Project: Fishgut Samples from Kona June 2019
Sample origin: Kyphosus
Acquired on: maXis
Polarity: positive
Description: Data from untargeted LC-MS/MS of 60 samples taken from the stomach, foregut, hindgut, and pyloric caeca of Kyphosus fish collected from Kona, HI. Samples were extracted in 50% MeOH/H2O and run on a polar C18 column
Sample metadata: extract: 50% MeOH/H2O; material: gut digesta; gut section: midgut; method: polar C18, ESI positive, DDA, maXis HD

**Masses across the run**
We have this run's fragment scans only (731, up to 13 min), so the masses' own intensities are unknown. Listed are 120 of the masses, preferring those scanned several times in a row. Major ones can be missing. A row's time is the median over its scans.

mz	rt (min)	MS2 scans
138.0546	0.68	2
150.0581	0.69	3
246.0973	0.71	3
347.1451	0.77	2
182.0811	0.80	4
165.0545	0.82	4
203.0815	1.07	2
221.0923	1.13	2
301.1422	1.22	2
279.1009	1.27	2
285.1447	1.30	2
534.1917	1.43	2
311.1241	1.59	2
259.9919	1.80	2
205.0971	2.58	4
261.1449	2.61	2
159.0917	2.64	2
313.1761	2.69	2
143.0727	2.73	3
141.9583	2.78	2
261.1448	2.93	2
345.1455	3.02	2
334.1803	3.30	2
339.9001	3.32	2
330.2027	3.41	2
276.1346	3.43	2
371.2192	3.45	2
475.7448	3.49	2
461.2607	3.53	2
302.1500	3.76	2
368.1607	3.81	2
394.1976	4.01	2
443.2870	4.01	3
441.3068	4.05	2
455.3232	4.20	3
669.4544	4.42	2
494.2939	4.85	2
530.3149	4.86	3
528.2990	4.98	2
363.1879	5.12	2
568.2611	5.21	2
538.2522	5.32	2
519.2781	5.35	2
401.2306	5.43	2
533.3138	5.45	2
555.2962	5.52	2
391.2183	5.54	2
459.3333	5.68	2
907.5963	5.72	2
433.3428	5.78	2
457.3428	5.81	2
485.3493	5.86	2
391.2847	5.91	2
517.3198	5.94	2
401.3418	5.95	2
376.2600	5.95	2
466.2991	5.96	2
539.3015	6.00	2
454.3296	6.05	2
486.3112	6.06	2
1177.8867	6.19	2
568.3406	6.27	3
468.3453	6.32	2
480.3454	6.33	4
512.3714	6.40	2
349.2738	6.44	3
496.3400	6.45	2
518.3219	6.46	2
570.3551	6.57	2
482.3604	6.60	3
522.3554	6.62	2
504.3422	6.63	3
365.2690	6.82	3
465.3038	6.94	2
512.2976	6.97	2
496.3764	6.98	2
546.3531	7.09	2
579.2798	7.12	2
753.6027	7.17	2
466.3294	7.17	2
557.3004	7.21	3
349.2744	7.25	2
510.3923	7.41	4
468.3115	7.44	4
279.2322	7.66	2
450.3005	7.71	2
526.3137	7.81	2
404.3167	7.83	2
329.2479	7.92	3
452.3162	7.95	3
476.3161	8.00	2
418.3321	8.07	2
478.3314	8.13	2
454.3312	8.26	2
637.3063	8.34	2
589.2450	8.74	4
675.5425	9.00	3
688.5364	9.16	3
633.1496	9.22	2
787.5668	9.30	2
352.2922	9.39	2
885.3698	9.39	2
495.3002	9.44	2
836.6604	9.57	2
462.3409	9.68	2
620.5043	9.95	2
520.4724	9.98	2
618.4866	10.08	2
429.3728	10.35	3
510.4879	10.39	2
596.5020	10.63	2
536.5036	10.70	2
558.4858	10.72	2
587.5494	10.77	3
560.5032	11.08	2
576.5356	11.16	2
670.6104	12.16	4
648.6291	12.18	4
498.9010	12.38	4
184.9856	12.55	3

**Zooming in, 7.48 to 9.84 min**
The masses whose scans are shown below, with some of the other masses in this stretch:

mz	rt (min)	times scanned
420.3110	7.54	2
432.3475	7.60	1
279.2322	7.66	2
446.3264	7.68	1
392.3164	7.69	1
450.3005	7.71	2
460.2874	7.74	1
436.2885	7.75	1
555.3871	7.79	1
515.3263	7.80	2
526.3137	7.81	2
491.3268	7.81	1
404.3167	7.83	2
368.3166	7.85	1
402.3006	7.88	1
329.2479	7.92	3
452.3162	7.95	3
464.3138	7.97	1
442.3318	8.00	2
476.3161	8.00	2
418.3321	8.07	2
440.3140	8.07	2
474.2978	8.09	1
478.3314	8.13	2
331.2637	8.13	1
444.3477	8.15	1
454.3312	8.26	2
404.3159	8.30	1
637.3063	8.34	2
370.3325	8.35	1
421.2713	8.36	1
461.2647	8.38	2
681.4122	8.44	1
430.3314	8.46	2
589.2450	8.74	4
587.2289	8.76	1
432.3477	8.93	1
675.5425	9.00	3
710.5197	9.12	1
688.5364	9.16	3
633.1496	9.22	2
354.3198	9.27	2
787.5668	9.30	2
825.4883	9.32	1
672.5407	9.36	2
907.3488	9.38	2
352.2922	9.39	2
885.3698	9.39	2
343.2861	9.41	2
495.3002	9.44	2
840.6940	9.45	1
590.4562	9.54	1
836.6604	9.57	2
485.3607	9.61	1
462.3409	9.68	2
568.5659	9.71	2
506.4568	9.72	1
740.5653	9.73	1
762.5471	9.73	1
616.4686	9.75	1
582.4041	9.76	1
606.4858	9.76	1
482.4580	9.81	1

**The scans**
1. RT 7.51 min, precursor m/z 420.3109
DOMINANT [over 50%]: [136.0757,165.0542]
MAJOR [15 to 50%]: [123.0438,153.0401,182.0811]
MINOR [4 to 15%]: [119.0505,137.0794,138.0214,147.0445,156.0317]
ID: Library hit: Tyr-C16:0; C25H41NO4; [M+H]+; CCCCCCCCCCCCCCCC(=O)NC(Cc1ccc(O)cc1)C(=O)O. The spectrum does not place double bonds or branches.
Peaks: 123.0438 C7H7O2+ | 136.0757 C8H10NO+ | 147.0445 C9H7O2+ | 165.0542 C9H9O3+ | 182.0811 C9H12NO3+

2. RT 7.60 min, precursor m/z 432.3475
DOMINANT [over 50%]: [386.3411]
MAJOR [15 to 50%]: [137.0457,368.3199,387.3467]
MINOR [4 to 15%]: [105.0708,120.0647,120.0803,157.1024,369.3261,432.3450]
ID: C27H46NO3+; most likely C27H45NO3 as [M+H]+. No structure assigned.
Peaks: 120.0647 C4H10NO3+ | 120.0803 C8H10N+ | 386.3411 C26H44NO+ loss of CH2O2 | 432.3450 C27H46NO3+ precursor

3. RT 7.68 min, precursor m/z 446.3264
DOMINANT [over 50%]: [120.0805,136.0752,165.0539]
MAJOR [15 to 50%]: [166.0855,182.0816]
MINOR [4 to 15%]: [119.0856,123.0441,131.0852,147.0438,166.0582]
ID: Composition C27H44NO4+; not identified further.
Peaks: 119.0856 C9H11+ | 120.0805 C8H10N+ | 123.0441 C7H7O2+ | 131.0852 C10H11+ | 136.0752 C8H10NO+ | 147.0438 C9H7O2+ | 165.0539 C9H9O3+ | 166.0855 C9H12NO2+ | 182.0816 C9H12NO3+

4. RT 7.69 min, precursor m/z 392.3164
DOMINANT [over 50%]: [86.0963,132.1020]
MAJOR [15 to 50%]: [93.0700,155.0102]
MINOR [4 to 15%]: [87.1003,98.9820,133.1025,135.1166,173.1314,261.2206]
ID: C24H42NO3+; most likely C24H41NO3 as [M+H]+. No structure assigned. Class: Carboxylic acids and derivatives.
Peaks: 86.0963 C5H12N+ | 93.0700 C7H9+ | 132.1020 C6H14NO2+ | 135.1166 C10H15+ | 173.1314 C13H17+ | 261.2206 C18H29O+

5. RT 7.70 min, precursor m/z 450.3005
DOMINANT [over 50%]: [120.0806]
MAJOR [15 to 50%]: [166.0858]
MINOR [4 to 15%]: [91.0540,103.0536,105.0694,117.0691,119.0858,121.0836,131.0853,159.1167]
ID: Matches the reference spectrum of FA 20:5 amide of phenylalanine: C29H39NO3, ion [M+H]+. The chain is known only by its carbons and double bonds.
Peaks: 91.0540 C7H7+ | 103.0536 C8H7+ | 105.0694 C8H9+ | 117.0691 C9H9+ | 119.0858 C9H11+ | 120.0806 C8H10N+ | 131.0853 C10H11+ | 159.1167 C12H15+ | 166.0858 C9H12NO2+

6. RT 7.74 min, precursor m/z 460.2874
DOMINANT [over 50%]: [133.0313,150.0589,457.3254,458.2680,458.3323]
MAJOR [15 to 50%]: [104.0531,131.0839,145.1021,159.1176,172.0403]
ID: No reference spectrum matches. No formula scored well.

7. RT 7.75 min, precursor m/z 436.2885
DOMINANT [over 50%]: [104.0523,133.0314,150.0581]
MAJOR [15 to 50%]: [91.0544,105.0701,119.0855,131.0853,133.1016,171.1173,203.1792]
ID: C25H42NO3S+; most likely C25H41NO3S as [M+H]+. No structure assigned.
Peaks: 91.0544 C7H7+ | 104.0523 C4H10NS+ | 105.0701 C8H9+ | 119.0855 C9H11+ | 131.0853 C10H11+ | 133.0314 C5H9O2S+ | 133.1016 C10H13+ | 150.0581 C5H12NO2S+ | 171.1173 C13H15+ | 203.1792 C15H23+

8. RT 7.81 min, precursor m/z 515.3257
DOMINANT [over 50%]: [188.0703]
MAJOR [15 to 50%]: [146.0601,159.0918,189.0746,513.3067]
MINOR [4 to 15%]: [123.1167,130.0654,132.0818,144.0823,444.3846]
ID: C33H43N2O3+; most likely C33H42N2O3 as [M+H]+. No structure assigned. Class: Carboxylic acids and derivatives.
Peaks: 123.1167 C9H15+ | 130.0654 C9H8N+ | 146.0601 C9H8NO+ | 159.0918 C10H11N2+ | 188.0703 C11H10NO2+

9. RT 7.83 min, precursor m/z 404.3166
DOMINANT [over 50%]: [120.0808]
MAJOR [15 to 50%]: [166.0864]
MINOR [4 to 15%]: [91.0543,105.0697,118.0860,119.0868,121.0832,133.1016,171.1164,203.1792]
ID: Level 3: C25H41NO3 | [M+H]+ | Phe-C16:0 or isomer | CCCCCCCCCCCCCCCC(=O)NC(Cc1ccccc1)C(=O)O The spectrum does not place double bonds or branches.
Peaks: 118.0860 C5H12NO2+ | 120.0808 C8H10N+ | 166.0864 C9H12NO2+

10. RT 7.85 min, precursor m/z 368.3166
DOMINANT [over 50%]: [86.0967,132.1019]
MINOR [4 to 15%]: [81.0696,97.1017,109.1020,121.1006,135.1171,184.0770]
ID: Lipid FA 16:1 amide of leucine (C22H41NO3, [M+H]+); chains and positions are not fixed.
Peaks: 81.0696 C6H9+ | 86.0967 C5H12N+ | 97.1017 C7H13+ | 109.1020 C8H13+ | 121.1006 C9H13+ | 132.1019 C6H14NO2+ | 135.1171 C10H15+

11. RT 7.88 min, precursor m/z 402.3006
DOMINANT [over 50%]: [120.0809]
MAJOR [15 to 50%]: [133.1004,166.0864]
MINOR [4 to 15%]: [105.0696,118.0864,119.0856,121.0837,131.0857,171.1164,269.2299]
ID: C25H40NO3+; most likely C25H39NO3 as [M+H]+. No structure assigned. Class: Carboxylic acids and derivatives.
Peaks: 105.0696 C8H9+ | 118.0864 C5H12NO2+ | 119.0856 C9H11+ | 120.0809 C8H10N+ | 131.0857 C10H11+ | 133.1004 C10H13+ | 166.0864 C9H12NO2+ | 171.1164 C13H15+

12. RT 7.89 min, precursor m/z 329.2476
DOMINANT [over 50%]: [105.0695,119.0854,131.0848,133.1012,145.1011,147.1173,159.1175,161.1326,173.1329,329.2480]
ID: Composition C22H33O2+; not identified further.
Peaks: 105.0695 C8H9+ | 119.0854 C9H11+ | 131.0848 C10H11+ | 133.1012 C10H13+ | 145.1011 C11H13+ | 147.1173 C11H15+ | 159.1175 C12H15+ | 161.1326 C12H17+ | 173.1329 C13H17+ | 329.2480 C22H33O2+ precursor

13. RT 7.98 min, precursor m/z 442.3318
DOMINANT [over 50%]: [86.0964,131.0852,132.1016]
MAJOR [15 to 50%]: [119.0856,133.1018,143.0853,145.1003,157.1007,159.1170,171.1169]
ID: C28H44NO3+; most likely C28H43NO3 as [M+H]+. No structure assigned.
Peaks: 86.0964 C5H12N+ | 119.0856 C9H11+ | 131.0852 C10H11+ | 132.1016 C6H14NO2+ | 133.1018 C10H13+ | 143.0853 C11H11+ | 145.1003 C11H13+ | 157.1007 C12H13+ | 159.1170 C12H15+ | 171.1169 C13H15+

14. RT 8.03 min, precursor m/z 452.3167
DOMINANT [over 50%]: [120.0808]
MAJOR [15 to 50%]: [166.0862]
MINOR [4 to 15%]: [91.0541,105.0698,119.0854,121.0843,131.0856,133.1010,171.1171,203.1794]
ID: FA 20:4 amide of phenylalanine, C29H41NO3, [M+H]+ (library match).
Peaks: 91.0541 C7H7+ | 105.0698 C8H9+ | 119.0854 C9H11+ | 120.0808 C8H10N+ | 131.0856 C10H11+ | 133.1010 C10H13+ | 166.0862 C9H12NO2+ | 171.1171 C13H15+ | 203.1794 C15H23+

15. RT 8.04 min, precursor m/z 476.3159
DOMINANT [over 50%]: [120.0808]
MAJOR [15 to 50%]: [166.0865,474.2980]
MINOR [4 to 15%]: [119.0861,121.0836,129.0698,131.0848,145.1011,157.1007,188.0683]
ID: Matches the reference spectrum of FA 22:6 amide of phenylalanine: C31H41NO3, ion [M+H]+.
Peaks: 119.0861 C9H11+ | 120.0808 C8H10N+ | 129.0698 C10H9+ | 131.0848 C10H11+ | 145.1011 C11H13+ | 157.1007 C12H13+ | 166.0865 C9H12NO2+

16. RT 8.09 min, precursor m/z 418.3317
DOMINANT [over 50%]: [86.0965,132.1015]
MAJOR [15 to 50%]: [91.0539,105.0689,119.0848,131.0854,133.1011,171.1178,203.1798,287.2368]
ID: C26H44NO3+; most likely C26H43NO3 as [M+H]+. No structure assigned. Class: Carboxylic acids and derivatives.
Peaks: 86.0965 C5H12N+ | 91.0539 C7H7+ | 105.0689 C8H9+ | 119.0848 C9H11+ | 131.0854 C10H11+ | 132.1015 C6H14NO2+ | 133.1011 C10H13+ | 203.1798 C15H23+ | 287.2368 C20H31O+

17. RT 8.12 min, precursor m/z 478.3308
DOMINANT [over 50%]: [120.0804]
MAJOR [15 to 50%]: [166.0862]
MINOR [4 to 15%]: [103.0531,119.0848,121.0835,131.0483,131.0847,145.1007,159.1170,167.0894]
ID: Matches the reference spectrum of FA 22:5 amide of phenylalanine: C31H43NO3, ion [M+H]+.
Peaks: 119.0848 C9H11+ | 120.0804 C8H10N+ | 131.0483 C9H7O+ | 131.0847 C10H11+ | 145.1007 C11H13+ | 159.1170 C12H15+ | 166.0862 C9H12NO2+

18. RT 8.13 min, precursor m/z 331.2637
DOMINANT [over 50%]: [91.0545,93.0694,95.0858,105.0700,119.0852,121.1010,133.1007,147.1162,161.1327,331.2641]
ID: C22H35O2+; most likely C22H34O2 as [M+H]+. No structure assigned.
Peaks: 91.0545 C7H7+ | 93.0694 C7H9+ | 95.0858 C7H11+ | 105.0700 C8H9+ | 119.0852 C9H11+ | 121.1010 C9H13+ | 133.1007 C10H13+ | 147.1162 C11H15+ | 161.1327 C12H17+ | 331.2641 C22H35O2+ precursor

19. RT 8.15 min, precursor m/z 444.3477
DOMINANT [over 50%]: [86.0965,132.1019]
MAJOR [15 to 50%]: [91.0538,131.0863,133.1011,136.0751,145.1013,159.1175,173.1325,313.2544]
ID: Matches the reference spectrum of FA 22:5 amide of leucine: C28H45NO3, ion [M+H]+.
Peaks: 86.0965 C5H12N+ | 91.0538 C7H7+ | 132.1019 C6H14NO2+ | 133.1011 C10H13+ | 145.1013 C11H13+ | 159.1175 C12H15+ | 173.1325 C13H17+

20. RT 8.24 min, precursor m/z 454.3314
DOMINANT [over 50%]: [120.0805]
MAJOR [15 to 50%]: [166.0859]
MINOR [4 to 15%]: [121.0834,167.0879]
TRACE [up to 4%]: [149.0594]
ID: Composition C29H44NO3+; not identified further.
Peaks: 120.0805 C8H10N+ | 166.0859 C9H12NO2+

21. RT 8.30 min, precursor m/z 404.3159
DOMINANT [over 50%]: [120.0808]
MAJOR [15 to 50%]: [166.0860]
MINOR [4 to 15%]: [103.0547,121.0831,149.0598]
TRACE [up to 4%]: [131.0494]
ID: [M+H]+ of Phe-C16:0 (C25H41NO3); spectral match. CCCCCCCCCCCCCCCC(=O)NC(Cc1ccccc1)C(=O)O The isomer FA 16:0 amide of phenylalanine fits about as well.
Peaks: 103.0547 C8H7+ | 120.0808 C8H10N+ | 131.0494 C9H7O+ | 149.0598 C9H9O2+ | 166.0860 C9H12NO2+

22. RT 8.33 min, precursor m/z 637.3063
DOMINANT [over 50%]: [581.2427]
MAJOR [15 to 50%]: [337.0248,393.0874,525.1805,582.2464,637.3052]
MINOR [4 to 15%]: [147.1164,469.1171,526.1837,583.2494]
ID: Best ion formula, uncertain: C33H51O8P2+.
Peaks: 147.1164 C11H15+ | 337.0248 C18H10O5P+ | 393.0874 C15H23O8P2+ | 469.1171 C21H27O8P2+ | 525.1805 C25H35O8P2+ | 581.2427 C29H43O8P2+ loss of C4H8 | 637.3052 C33H51O8P2+ precursor
Structure candidates for C33H50O8P2 [M+H]+, most likely first: CC(C)(C)c1ccc(OP2(=O)OCC3(CO2)COP(=O)(Oc2ccc(C(C)(C)C)cc2C(C)(C)C)OC3)c(C(C)(C)C)c1, p=0.47 | none of these, p=0.53

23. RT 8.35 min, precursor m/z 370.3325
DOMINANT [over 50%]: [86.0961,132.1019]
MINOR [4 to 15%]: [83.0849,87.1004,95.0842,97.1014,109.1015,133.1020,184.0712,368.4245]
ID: C22H44NO3+; most likely C22H43NO3 as [M+H]+. No structure assigned. Class: Carboxylic acids and derivatives.
Peaks: 83.0849 C6H11+ | 86.0961 C5H12N+ | 97.1014 C7H13+ | 109.1015 C8H13+ | 132.1019 C6H14NO2+

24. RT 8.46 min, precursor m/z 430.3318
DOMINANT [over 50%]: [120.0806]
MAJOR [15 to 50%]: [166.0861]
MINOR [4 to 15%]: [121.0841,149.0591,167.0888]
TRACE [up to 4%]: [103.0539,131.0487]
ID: C27H44NO3+; most likely C27H43NO3 as [M+H]+. No structure assigned. Class: Carboxylic acids and derivatives.
Peaks: 120.0806 C8H10N+ | 149.0591 C9H9O2+ | 166.0861 C9H12NO2+

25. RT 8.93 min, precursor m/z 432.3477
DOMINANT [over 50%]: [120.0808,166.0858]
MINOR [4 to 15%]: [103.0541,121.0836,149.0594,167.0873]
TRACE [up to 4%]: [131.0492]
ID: C27H45NO3, [M+H]+, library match (level 2). SMILES CCCCCCCCCCCCCCCCCC(=O)NC(Cc1ccccc1)C(=O)O Branching and double-bond position are not determined by this spectrum.
Peaks: 103.0541 C8H7+ | 120.0808 C8H10N+ | 131.0492 C9H7O+ | 149.0594 C9H9O2+ | 166.0858 C9H12NO2+

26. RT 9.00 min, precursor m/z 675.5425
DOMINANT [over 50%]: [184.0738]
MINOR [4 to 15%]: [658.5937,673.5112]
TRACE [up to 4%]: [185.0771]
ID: [M+H]+ of SM 32:1;O2, C37H75N2O6P (rule-based lipid annotation). Sum composition; the individual chains are not resolved.
Peaks: 184.0738 C5H15NO4P+

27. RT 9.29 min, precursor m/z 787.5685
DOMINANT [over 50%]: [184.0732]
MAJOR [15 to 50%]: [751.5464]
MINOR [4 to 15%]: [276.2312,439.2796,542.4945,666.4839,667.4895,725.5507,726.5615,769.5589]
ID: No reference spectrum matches. No formula scored well. Mass differences fit H2O to 769.5589, 2 H2O to 751.5464.

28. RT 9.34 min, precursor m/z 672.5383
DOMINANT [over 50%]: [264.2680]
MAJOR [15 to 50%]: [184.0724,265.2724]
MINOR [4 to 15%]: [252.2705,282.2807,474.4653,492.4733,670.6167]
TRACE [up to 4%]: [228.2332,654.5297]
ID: The fragments point to hexosylceramide: HexCer 18:1;O2/14:0, C38H73NO8, [M+H]+.
Peaks: 264.2680 C18H34N+ | 474.4653 C32H60NO+

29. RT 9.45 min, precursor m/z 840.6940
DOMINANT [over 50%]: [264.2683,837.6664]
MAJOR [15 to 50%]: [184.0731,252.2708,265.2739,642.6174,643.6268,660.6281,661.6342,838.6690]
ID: C49H94NO9+; most likely C49H93NO9 as [M+H]+. No structure assigned. Class: Sphingolipids.
Peaks: 264.2683 C18H34N+ | 642.6174 C43H80NO2+ | 643.6268 C43H81NO2+• | 660.6281 C43H82NO3+

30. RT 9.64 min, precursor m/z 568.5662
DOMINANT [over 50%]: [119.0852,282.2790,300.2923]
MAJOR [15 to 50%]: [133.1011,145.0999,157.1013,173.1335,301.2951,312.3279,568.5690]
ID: Best ion formula, uncertain: C36H74NO3+.

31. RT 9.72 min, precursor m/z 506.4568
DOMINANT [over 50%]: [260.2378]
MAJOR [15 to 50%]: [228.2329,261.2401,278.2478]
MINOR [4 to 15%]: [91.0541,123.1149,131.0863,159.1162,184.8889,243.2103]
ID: A weak lead: Cer 32:3;O2, C32H59NO3, [M+H]+.
Peaks: 91.0541 C7H7+ | 131.0863 C10H11+ | 159.1162 C12H15+ | 228.2329 C14H30NO+ | 243.2103 C18H27+ | 260.2378 C18H30N+ | 278.2478 C18H32NO+

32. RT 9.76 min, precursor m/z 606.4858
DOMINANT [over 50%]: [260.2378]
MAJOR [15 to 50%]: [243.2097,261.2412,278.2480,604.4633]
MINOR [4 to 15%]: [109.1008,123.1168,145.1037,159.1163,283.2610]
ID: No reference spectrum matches. No formula scored well. Fragments with one fitting formula: 159.1163 C12H15+, 123.1168 C9H15+, 109.1008 C8H13+.

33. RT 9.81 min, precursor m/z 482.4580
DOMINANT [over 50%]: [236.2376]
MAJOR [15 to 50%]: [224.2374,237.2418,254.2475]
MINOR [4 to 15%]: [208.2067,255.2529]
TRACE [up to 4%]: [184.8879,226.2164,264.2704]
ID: Likely the lipid Cer 30:1;O2 (C30H59NO3, [M+H]+).
Peaks: 224.2374 C15H30N+ | 236.2376 C16H30N+ | 254.2475 C16H32NO+

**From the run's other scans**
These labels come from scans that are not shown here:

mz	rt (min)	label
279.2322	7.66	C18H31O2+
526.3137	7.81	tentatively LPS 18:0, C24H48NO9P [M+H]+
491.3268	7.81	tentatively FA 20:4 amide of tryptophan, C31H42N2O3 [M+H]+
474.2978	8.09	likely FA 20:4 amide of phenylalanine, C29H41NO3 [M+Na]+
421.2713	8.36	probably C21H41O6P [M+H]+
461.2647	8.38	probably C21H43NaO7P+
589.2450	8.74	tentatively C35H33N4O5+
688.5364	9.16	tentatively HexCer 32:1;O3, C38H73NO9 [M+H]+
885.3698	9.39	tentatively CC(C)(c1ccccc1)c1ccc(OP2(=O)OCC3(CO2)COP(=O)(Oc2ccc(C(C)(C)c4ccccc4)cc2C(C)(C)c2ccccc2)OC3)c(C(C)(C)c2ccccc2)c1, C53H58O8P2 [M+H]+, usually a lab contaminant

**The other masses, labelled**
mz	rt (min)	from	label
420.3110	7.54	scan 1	putatively Tyr-C16:0 or an isomer, C25H41NO4 [M+H]+
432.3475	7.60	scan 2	probably C27H45NO3 [M+H]+
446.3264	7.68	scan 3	C27H44NO4+
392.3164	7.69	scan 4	probably C24H41NO3 [M+H]+
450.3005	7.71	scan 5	putatively FA 20:5 amide of phenylalanine, C29H39NO3 [M+H]+
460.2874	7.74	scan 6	unknown
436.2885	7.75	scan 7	probably C25H41NO3S [M+H]+
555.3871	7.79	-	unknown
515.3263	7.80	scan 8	probably C33H42N2O3 [M+H]+
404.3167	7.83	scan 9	tentatively Phe-C16:0 or an isomer, C25H41NO3 [M+H]+
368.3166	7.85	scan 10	FA 16:1 amide of leucine, C22H41NO3 [M+H]+
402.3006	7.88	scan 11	probably C25H39NO3 [M+H]+
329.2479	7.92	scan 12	C22H33O2+
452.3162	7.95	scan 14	putatively FA 20:4 amide of phenylalanine, C29H41NO3 [M+H]+
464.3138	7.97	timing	probably [M+Na]+ of the molecule that gives 442.3318 (C28H43NO3)
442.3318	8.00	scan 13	probably C28H43NO3 [M+H]+
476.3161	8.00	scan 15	putatively FA 22:6 amide of phenylalanine, C31H41NO3 [M+H]+
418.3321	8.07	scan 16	probably C26H43NO3 [M+H]+
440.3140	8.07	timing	probably [M+Na]+ of the molecule that gives 418.3321 (C26H43NO3)
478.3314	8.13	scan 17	putatively FA 22:5 amide of phenylalanine, C31H43NO3 [M+H]+
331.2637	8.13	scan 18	probably C22H34O2 [M+H]+
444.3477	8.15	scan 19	putatively FA 22:5 amide of leucine, C28H45NO3 [M+H]+
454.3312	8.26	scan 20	C29H44NO3+
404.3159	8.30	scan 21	putatively Phe-C16:0 or an isomer, C25H41NO3 [M+H]+
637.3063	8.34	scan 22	tentatively C33H51O8P2+
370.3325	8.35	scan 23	probably C22H43NO3 [M+H]+
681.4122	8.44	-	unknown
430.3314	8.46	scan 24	probably C27H43NO3 [M+H]+
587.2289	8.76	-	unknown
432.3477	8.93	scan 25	putatively CCCCCCCCCCCCCCCCCC(=O)NC(Cc1ccccc1)C(=O)O or an isomer, C27H45NO3 [M+H]+
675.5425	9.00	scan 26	SM 32:1;O2, C37H75N2O6P [M+H]+
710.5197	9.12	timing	probably [M+Na]+ of the molecule that gives 688.5364 (tentatively HexCer 32:1;O3)
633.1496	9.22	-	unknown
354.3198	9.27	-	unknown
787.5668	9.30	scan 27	unknown
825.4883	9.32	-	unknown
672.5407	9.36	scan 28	HexCer 18:1;O2/14:0, C38H73NO8 [M+H]+
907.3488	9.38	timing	probably [M+Na]+ of the molecule that gives 885.3698 (C53H58O8P2), usually a lab contaminant
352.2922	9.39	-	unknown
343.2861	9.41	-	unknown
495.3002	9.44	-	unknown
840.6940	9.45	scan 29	probably C49H93NO9 [M+H]+
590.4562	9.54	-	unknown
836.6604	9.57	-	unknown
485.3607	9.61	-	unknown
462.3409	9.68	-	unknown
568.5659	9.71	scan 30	tentatively C36H74NO3+
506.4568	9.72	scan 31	tentatively Cer 32:3;O2, C32H59NO3 [M+H]+
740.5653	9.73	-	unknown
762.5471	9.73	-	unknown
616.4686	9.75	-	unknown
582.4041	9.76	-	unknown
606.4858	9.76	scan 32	unknown
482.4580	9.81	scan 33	likely Cer 30:1;O2, C30H59NO3 [M+H]+

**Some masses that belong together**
- At 8.00 min, 2 masses probably come from one molecule, C28H43NO3: 442.3318 [M+H]+ and 464.3138 [M+Na]+.
- At 8.07 min, 2 masses probably come from one molecule, C26H43NO3: 418.3321 [M+H]+ and 440.3140 [M+Na]+.
- At 9.16 min, 2 masses probably come from one molecule, tentatively HexCer 32:1;O3 (C38H73NO9): 688.5364 [M+H]+ and 710.5197 [M+Na]+.
- At 9.39 min, 2 masses probably come from one molecule, tentatively CC(C)(c1ccccc1)c1ccc(OP2(=O)OCC3(CO2)COP(=O)(Oc2ccc(C(C)(C)c4ccccc4)cc2C(C)(C)c2ccccc2)OC3)c(C(C)(C)c2ccccc2)c1 (C53H58O8P2), usually a lab contaminant: 885.3698 [M+H]+ and 907.3488 [M+Na]+.